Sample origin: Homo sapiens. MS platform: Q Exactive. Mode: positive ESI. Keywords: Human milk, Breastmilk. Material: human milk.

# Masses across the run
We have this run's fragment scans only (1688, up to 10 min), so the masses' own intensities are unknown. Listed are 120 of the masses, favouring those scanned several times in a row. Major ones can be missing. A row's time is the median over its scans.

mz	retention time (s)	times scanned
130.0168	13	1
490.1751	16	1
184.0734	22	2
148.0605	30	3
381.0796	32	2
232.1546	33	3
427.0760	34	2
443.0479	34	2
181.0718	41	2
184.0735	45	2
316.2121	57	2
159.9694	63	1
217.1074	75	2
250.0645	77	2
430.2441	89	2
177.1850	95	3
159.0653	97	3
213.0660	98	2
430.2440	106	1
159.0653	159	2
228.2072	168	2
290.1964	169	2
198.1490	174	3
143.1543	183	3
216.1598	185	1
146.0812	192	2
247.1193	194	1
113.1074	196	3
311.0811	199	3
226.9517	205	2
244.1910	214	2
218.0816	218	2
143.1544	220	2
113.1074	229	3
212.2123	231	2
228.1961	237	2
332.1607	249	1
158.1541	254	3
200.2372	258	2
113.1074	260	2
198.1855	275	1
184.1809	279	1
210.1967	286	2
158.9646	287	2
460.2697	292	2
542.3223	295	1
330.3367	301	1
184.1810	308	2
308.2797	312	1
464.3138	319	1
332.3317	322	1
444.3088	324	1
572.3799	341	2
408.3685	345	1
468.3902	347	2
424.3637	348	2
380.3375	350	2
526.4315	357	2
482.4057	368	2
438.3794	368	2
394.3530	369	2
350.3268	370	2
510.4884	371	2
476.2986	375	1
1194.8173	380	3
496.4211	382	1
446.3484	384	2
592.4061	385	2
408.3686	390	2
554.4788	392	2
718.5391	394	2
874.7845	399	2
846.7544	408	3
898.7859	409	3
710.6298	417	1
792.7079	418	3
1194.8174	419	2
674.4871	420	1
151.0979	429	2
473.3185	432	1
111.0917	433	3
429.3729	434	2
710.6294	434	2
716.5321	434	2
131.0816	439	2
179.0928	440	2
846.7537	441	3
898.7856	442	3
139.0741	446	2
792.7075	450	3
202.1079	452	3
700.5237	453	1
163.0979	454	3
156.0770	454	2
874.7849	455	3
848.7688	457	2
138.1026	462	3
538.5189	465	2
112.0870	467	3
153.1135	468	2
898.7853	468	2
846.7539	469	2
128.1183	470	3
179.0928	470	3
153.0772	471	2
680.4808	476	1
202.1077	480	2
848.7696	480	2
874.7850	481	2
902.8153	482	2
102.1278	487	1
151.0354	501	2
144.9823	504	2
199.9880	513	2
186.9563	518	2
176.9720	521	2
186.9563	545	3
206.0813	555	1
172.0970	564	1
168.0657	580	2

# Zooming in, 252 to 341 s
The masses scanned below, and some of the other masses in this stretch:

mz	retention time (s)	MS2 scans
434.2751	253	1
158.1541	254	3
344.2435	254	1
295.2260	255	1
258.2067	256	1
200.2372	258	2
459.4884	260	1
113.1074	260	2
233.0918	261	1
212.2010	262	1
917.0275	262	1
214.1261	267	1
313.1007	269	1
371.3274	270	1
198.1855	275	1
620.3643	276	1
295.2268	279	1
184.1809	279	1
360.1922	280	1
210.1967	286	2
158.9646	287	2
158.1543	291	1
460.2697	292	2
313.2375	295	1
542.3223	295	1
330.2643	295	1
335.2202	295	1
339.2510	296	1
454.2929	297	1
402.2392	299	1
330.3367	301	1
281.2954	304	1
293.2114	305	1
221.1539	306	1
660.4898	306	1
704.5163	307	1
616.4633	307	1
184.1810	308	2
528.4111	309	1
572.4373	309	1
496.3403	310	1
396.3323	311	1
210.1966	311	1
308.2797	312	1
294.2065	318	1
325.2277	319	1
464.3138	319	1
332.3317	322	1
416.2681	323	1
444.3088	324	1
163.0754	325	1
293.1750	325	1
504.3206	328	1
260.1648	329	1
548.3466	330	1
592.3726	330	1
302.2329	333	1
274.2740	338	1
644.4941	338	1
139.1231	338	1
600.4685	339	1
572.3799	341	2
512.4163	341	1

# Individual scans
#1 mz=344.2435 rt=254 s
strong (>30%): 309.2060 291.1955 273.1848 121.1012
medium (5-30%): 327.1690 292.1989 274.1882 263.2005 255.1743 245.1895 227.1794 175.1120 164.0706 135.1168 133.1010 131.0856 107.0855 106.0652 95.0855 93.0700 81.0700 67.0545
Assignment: Ion C18H34NO5+, likely [M+NH4]+ of C18H30O5; structure open.
Peak assignments: 67.0545: C5H7+; 81.0700: C6H9+; 93.0700: C7H9+; 95.0855: C7H11+; 107.0855: C8H11+; 121.1012: C9H13+; 131.0856: C10H11+; 133.1010: C10H13+; 135.1168: C10H15+; 164.0706: C9H10NO2+; 175.1120: C12H15O+; 227.1794: C17H23+; 245.1895: C17H25O+; 255.1743: C18H23O+; 263.2005: C17H27O2+; 273.1848: C18H25O2+; 291.1955: C18H27O3+ (2 H2O + NH3 lost); 309.2060: C18H29O4+ (H2O + NH3 lost)

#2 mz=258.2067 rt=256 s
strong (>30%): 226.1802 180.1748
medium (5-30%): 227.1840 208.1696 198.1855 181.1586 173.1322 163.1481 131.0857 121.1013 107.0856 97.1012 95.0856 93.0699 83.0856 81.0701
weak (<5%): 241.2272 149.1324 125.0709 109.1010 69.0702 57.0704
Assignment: Ion C14H28NO3+, likely [M+H]+ of C14H27NO3; structure open.
Peak assignments: 57.0704: C4H9+; 69.0702: C5H9+ (C9H19NO3 lost); 81.0701: C6H9+ (C8H19NO3 lost); 83.0856: C6H11+ (C8H17NO3 lost); 93.0699: C7H9+; 95.0856: C7H11+ (C7H17NO3 lost); 97.1012: C7H13+ (C7H15NO3 lost); 107.0856: C8H11+; 109.1010: C8H13+ (C6H15NO3 lost); 121.1013: C9H13+; 131.0857: C10H11+; 149.1324: C11H17+; 163.1481: C12H19+; 173.1322: C13H17+; 180.1748: C12H22N+ (C2H6O3 lost); 181.1586: C12H21O+ (C2H7NO2 lost); 198.1855: C12H24NO+ (C2H4O2 lost); 208.1696: C13H22NO+; 226.1802: C13H24NO2+ (CH4O lost)
Ranked candidates for C14H27NO3 [M+H]+: COC(=O)CCCCCCCCCCCC(N)=O (in silico) 9%; 14-amino-14-oxotetradecanoic acid, NC(=O)CCCCCCCCCCCCC(=O)O (in silico) 3%; not listed 88%

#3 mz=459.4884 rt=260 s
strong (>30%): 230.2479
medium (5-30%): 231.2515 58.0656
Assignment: Ion formula probably C28H63N2O2+.
Peak assignments: 58.0656: C3H8N+; 230.2479: C14H32NO+

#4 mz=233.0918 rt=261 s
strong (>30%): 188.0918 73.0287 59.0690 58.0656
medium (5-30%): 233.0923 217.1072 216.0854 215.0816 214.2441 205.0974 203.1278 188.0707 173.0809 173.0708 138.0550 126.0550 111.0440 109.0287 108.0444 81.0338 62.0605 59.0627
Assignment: The ion is C12H13N2O3+. This scan alone may not settle the call.
Peak assignments: 58.0656: C3H8N+ (C9H5NO3 lost); 62.0605: C2H8NO+ (C10H5NO2 lost); 73.0287: C3H5O2+ (C9H8N2O lost); 81.0338: C5H5O+ (C7H8N2O2 lost); 108.0444: C6H6NO+ (C6H7NO2 lost); 109.0287: C6H5O2+ (C6H8N2O lost); 111.0440: C6H7O2+ (C6H6N2O lost); 126.0550: C6H8NO2+ (C6H5NO lost); 138.0550: C7H8NO2+ (C5H5NO lost); 173.0708: C10H9N2O+ (C2H4O2 lost); 188.0707: C11H10NO2+ (CH3NO lost); 205.0974: C11H13N2O2+ (CO lost); 215.0816: C12H11N2O2+ (H2O lost); 233.0923: precursor

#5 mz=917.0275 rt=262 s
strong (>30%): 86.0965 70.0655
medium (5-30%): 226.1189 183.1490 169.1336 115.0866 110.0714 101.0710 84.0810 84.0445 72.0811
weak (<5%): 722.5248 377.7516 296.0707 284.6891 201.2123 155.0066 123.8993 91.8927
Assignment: Fragments with one fitting formula: 169.1336 C9H17N2O+, 115.0866 C5H11N2O+, 110.0714 C5H8N3+, 101.0710 C4H9N2O+, 86.0965 C5H12N+, 84.0810 C5H10N+, 84.0445 C4H6NO+, 72.0811 C4H10N+, 70.0655 C4H8N+. Possible markers: 86.0965 (leucine or isoleucine immonium), 84.0445 (glutamate or glutamine fragment), 70.0655 (proline immonium).

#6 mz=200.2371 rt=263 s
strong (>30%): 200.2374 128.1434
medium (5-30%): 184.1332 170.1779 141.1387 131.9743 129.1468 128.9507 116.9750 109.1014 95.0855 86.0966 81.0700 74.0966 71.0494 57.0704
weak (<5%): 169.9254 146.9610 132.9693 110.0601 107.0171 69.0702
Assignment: The ion is C13H30N+.
Peak assignments: 57.0704: C4H9+ (C9H21N lost); 69.0702: C5H9+; 74.0966: C4H12N+ (C9H18 lost); 86.0966: C5H12N+ (C8H18 lost); 128.1434: C8H18N+ (C5H12 lost); 200.2374: precursor

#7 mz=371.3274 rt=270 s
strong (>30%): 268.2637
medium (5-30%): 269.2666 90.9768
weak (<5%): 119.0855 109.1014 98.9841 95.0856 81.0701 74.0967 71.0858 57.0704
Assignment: [M]+ of C21H43N2O3. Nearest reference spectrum Myristamidopropyl betaine, CCCCCCCCCCCCCC(=O)NCCC[N+](C)(C)CC(=O)O; the fit is partial, so an isomer is as likely. The spectrum does not place double bonds or branches.
Peak assignments: 57.0704: C4H9+; 71.0858: C5H11+; 81.0701: C6H9+; 95.0856: C7H11+; 109.1014: C8H13+; 268.2637: C17H34NO+ (C4H9NO2 lost)

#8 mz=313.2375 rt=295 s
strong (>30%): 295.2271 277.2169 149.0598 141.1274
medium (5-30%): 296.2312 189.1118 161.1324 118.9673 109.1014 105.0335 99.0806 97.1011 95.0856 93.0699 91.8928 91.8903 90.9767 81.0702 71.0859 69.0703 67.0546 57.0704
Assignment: Ion C18H33O4+, likely [M+H]+ of C18H32O4; structure open.
Peak assignments: 57.0704: C4H9+; 67.0546: C5H7+; 69.0703: C5H9+; 71.0859: C5H11+; 81.0702: C6H9+; 93.0699: C7H9+; 95.0856: C7H11+; 97.1011: C7H13+; 99.0806: C6H11O+; 105.0335: C7H5O+; 109.1014: C8H13+; 141.1274: C9H17O+ (C9H16O3 lost); 149.0598: C9H9O2+; 161.1324: C12H17+; 189.1118: C9H17O4+ (C9H16 lost); 277.2169: C18H29O2+ (2 H2O lost); 295.2271: C18H31O3+ (H2O lost)

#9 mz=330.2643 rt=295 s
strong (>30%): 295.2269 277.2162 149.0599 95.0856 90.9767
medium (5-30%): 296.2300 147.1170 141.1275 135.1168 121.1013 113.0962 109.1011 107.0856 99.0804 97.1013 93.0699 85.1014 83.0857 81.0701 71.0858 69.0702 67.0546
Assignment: Elutes with scan 8, and the two masses fit one molecule, C18H32O4, as [M+H]+ there and [M+NH4]+ here. That would make the ion C18H36NO4+.
Peak assignments: 67.0546: C5H7+; 69.0702: C5H9+; 71.0858: C5H11+; 81.0701: C6H9+; 83.0857: C6H11+; 85.1014: C6H13+; 93.0699: C7H9+; 95.0856: C7H11+; 97.1013: C7H13+; 99.0804: C6H11O+; 107.0856: C8H11+; 109.1011: C8H13+; 113.0962: C7H13O+; 121.1013: C9H13+; 135.1168: C10H15+; 141.1275: C9H17O+ (C9H19NO3 lost); 147.1170: C11H15+; 149.0599: C9H9O2+; 277.2162: C18H29O2+ (2 H2O + NH3 lost); 295.2269: C18H31O3+ (H2O + NH3 lost)

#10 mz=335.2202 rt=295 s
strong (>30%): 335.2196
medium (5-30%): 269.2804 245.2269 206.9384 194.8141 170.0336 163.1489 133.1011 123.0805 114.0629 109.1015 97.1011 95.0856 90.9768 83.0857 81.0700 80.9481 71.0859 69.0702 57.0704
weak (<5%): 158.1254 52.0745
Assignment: Appears at about the same time as scan 8, and together they fit one molecule, C18H32O4, as [M+H]+ there and [M+Na]+ here. That would make the ion C18H32NaO4+.
Peak assignments: 57.0704: C4H9+; 69.0702: C5H9+; 71.0859: C5H11+; 81.0700: C6H9+; 83.0857: C6H11+; 95.0856: C7H11+; 97.1011: C7H13+; 109.1015: C8H13+; 123.0805: C8H11O+; 133.1011: C10H13+; 163.1489: C12H19+ (C6H13NaO4 lost); 335.2196: precursor

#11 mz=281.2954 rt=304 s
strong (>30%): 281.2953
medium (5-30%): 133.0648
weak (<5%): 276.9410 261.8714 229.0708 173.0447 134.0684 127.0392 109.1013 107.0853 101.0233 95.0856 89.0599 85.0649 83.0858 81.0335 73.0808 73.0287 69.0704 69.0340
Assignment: Fragments with one fitting formula: 109.1013 C8H13+, 95.0856 C7H11+, 83.0858 C6H11+, 81.0335 C5H5O+, 73.0287 C3H5O2+, 69.0704 C5H9+, 69.0340 C4H5O+.

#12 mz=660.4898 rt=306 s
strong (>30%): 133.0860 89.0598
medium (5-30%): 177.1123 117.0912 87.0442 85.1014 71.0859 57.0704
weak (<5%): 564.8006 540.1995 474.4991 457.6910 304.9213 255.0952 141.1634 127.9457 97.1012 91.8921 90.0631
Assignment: [M+NH4]+ of C32H66O12; a weak lead is CCCCCCCCCCOCCOCCOCCOCCOCCOCCOCCOCCOCCOCCOCCO or something close to it.
Peak assignments: 57.0704: C4H9+; 71.0859: C5H11+; 85.1014: C6H13+; 87.0442: C4H7O2+; 89.0598: C4H9O2+; 117.0912: C6H13O2+; 133.0860: C6H13O3+; 177.1123: C8H17O4+

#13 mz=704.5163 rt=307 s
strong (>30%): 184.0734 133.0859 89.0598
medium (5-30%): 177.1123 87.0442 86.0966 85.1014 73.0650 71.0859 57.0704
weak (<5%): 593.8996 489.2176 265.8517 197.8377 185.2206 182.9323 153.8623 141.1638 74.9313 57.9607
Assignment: Fragments with one fitting formula: 133.0859 C6H13O3+, 89.0598 C4H9O2+, 87.0442 C4H7O2+, 86.0966 C5H12N+, 85.1014 C6H13+, 73.0650 C4H9O+, 71.0859 C5H11+, 57.0704 C4H9+. Possible markers: 133.0859 (polyethylene glycol unit), 89.0598 (polyethylene glycol unit).

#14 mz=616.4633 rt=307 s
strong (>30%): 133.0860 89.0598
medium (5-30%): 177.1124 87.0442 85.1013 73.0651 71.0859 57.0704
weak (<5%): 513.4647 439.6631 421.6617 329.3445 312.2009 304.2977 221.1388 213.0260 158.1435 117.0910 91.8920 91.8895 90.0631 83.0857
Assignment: Ion C30H66NO11+, likely [M+NH4]+ of C30H62O11; structure open.
Peak assignments: 57.0704: C4H9+; 71.0859: C5H11+; 73.0651: C4H9O+; 85.1013: C6H13+; 87.0442: C4H7O2+; 89.0598: C4H9O2+; 133.0860: C6H13O3+; 177.1124: C8H17O4+; 221.1388: C10H21O5+
Ranked candidates for C30H62O11 [M+NH4]+: CCCCCCCCCCOCCOCCOCCOCCOCCOCCOCCOCCOCCOCCO 46%; not listed 54%

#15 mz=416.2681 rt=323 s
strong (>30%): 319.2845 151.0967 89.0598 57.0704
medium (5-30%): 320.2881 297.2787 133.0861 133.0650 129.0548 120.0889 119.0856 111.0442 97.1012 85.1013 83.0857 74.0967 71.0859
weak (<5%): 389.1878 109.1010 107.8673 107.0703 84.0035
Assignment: The ion is C18H42NO7S+.
Peak assignments: 57.0704: C4H9+; 71.0859: C5H11+; 83.0857: C6H11+; 85.1013: C6H13+; 89.0598: C4H9O2+; 97.1012: C7H13+; 107.0703: C4H11O3+; 109.1010: C8H13+; 111.0442: C6H7O2+; 119.0856: C9H11+; 129.0548: C6H9O3+; 133.0650: C9H9O+; 133.0861: C6H13O3+; 151.0967: C6H15O4+; 319.2845: C18H39O4+ (H3NO3S lost)

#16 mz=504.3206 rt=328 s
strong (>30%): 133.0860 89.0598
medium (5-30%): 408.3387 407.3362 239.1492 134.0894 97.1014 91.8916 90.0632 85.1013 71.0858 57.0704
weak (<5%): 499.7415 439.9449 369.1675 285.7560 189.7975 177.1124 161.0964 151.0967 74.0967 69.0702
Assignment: Likely C12-alkyl-5-ethoxy-sulfate, CCCCCCCCCCCCOCCOCCOCCOCCOCCOS(=O)(=O)O or a close isomer (C22H46O9S, [M+NH4]+).
Peak assignments: 57.0704: C4H9+; 71.0858: C5H11+; 85.1013: C6H13+; 89.0598: C4H9O2+; 97.1014: C7H13+; 133.0860: C6H13O3+; 151.0967: C6H15O4+; 161.0964: C11H13O+; 177.1124: C8H17O4+; 239.1492: C10H23O6+; 407.3362: C22H47O6+ (H3NO3S lost)

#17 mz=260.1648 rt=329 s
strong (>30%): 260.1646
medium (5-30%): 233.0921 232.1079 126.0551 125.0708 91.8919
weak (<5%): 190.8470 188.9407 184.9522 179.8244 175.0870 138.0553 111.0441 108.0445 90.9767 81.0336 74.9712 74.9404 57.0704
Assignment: Fragments with one fitting formula: 138.0553 C7H8NO2+, 126.0551 C6H8NO2+, 111.0441 C6H7O2+, 108.0445 C6H6NO+, 81.0336 C5H5O+, 57.0704 C4H9+.

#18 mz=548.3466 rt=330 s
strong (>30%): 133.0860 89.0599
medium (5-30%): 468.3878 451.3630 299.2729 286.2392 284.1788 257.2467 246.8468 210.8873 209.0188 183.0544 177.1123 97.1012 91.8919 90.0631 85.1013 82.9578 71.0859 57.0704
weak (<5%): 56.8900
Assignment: [M+NH4]+ of C24H50O10S; a weak lead is CCCCCCCCCCCCOCCOCCOCCOCCOCCOCCOS(=O)(=O)O or something close to it.
Peak assignments: 57.0704: C4H9+; 71.0859: C5H11+; 85.1013: C6H13+; 89.0599: C4H9O2+; 97.1012: C7H13+; 133.0860: C6H13O3+; 177.1123: C8H17O4+; 257.2467: C16H33O2+; 299.2729: C22H35+; 451.3630: C24H51O7+ (H3NO3S lost)

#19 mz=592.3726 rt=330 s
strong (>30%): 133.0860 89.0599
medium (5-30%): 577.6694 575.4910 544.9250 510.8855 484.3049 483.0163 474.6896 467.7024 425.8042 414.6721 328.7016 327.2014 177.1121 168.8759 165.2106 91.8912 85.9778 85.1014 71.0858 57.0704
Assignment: [M+NH4]+ of C26H54O11S; a weak lead is CCCCCCCCCCCCOCCOCCOCCOCCOCCOCCOCCOS(=O)(=O)O or something close to it. Likely class: Organic sulfuric acids and derivatives.
Peak assignments: 57.0704: C4H9+; 71.0858: C5H11+; 85.1014: C6H13+; 89.0599: C4H9O2+; 133.0860: C6H13O3+; 177.1121: C8H17O4+; 327.2014: C14H31O8+

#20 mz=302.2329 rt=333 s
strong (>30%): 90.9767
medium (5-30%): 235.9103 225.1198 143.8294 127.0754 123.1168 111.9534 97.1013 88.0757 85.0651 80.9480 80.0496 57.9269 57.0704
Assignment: Ion formula probably C16H32NO4+. This scan alone may not settle the call. Some main peaks are unassigned, so the spectrum may be mixed.

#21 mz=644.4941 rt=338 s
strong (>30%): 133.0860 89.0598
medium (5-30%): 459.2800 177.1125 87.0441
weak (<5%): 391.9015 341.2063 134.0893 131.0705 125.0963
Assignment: Ion C32H70NO11+, likely [M+NH4]+ of C32H66O11; structure open.
Peak assignments: 87.0441: C4H7O2+; 89.0598: C4H9O2+; 133.0860: C6H13O3+; 177.1125: C8H17O4+; 459.2800: C20H43O11+ (C12H27N lost)
Ranked candidates for C32H66O11 [M+NH4]+: CCCCCCCCCCCCOCCOCCOCCOCCOCCOCCOCCOCCOCCOCCO 37%; CC(C)CC(C)CC(CC(C)C)OCCOCCOCCOCCOCCOCCOCCOCCOCCOCCO 6%; CCCCCCCCCCC(C)OCCOCCOCCOCCOCCOCCOCCOCCOCCOCCO (in silico) 4%; not listed 53%

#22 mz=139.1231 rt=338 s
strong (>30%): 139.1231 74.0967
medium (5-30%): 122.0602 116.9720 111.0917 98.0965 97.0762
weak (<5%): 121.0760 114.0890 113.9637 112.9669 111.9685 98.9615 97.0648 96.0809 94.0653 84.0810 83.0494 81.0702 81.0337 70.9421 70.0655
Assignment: Ion formula probably C8H15N2+.
Peak assignments: 70.0655: C4H8N+ (C4H7N lost); 74.0967: C4H12N+ (C4H3N lost); 94.0653: C6H8N+ (C2H7N lost); 97.0762: C5H9N2+ (C3H6 lost); 98.0965: C6H12N+ (C2H3N lost); 111.0917: C6H11N2+ (C2H4 lost); 139.1231: precursor

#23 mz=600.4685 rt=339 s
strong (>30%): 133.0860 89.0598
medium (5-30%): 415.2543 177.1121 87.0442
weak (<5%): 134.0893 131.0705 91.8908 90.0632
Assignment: Likely Polidocanol, CCCCCCCCCCCCOCCOCCOCCOCCOCCOCCOCCOCCOCCO or a close isomer (C30H62O10, [M+NH4]+). Likely class: Organooxygen compounds.
Peak assignments: 87.0442: C4H7O2+; 89.0598: C4H9O2+; 133.0860: C6H13O3+; 177.1121: C8H17O4+; 415.2543: C18H39O10+ (C12H27N lost)

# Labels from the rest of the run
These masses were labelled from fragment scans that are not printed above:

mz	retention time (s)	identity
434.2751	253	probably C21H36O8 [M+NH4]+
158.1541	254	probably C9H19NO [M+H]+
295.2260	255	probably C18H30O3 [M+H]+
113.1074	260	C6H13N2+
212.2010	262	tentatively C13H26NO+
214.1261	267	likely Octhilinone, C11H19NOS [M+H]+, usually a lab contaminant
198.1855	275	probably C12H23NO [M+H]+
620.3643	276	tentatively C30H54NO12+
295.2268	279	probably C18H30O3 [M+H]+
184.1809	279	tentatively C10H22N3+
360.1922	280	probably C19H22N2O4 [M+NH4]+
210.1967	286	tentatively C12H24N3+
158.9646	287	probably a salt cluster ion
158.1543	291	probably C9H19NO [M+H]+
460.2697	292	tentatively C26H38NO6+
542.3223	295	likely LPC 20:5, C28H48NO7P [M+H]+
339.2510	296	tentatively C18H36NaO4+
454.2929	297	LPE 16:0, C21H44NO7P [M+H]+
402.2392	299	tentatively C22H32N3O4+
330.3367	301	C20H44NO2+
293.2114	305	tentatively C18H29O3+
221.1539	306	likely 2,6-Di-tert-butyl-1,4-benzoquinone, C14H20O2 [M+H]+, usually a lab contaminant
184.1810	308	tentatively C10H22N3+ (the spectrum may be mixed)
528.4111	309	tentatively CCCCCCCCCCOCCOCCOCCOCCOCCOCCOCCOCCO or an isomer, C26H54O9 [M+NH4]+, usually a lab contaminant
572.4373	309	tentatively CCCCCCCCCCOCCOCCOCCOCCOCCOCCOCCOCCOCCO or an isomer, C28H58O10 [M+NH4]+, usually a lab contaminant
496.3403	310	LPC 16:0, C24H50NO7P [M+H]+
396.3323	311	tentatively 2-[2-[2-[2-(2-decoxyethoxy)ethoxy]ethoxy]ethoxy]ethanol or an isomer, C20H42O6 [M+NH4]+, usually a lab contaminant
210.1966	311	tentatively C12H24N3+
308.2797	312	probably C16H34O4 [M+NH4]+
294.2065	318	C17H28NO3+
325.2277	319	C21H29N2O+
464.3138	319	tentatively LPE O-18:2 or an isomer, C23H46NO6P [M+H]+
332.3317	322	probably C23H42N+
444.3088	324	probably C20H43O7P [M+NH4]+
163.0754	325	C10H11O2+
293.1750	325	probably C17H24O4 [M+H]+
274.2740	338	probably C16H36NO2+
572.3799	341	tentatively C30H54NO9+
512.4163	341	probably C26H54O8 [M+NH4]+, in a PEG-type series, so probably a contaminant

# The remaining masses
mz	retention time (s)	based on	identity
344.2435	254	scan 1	probably C18H30O5 [M+NH4]+
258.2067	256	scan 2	probably C14H27NO3 [M+H]+
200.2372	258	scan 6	C13H30N+
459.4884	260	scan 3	tentatively C28H63N2O2+
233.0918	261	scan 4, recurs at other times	probably C12H13N2O3+ (perhaps background, or a peak's tail)
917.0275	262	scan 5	not assigned
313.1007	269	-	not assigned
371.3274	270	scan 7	tentatively Myristamidopropyl betaine or an isomer, C21H43N2O3 [M]+, usually a lab contaminant
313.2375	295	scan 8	probably C18H32O4 [M+H]+
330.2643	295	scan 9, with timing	probably [M+NH4]+ of the molecule that gives 313.2375 (C18H32O4)
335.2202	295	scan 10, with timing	probably [M+Na]+ of the molecule that gives 313.2375 (C18H32O4)
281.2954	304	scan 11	not assigned
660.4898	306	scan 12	tentatively CCCCCCCCCCOCCOCCOCCOCCOCCOCCOCCOCCOCCOCCOCCO or an isomer, C32H66O12 [M+NH4]+, usually a lab contaminant
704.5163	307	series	probably a PEG-type polymer or detergent, in a series with steps of C2H4O
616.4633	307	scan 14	probably C30H62O11 [M+NH4]+, in a PEG-type series, so probably a contaminant
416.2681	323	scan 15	C18H42NO7S+
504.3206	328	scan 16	likely C12-alkyl-5-ethoxy-sulfate or an isomer, C22H46O9S [M+NH4]+, usually a lab contaminant
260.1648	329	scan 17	not assigned
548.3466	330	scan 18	tentatively CCCCCCCCCCCCOCCOCCOCCOCCOCCOCCOS(=O)(=O)O or an isomer, C24H50O10S [M+NH4]+, usually a lab contaminant
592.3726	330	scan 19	tentatively CCCCCCCCCCCCOCCOCCOCCOCCOCCOCCOCCOS(=O)(=O)O or an isomer, C26H54O11S [M+NH4]+, usually a lab contaminant
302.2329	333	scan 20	tentatively C16H32NO4+ (the spectrum may be mixed)
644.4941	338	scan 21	probably C32H66O11 [M+NH4]+, in a PEG-type series, so probably a contaminant
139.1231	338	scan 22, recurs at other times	tentatively C8H15N2+ (perhaps background, or a peak's tail)
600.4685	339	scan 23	likely Polidocanol or an isomer, C30H62O10 [M+NH4]+, usually a lab contaminant

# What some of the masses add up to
- At 295 s, 3 masses probably come from one molecule, C18H32O4: 313.2375 [M+H]+, 335.2202 [M+Na]+ and 330.2643 [M+NH4]+.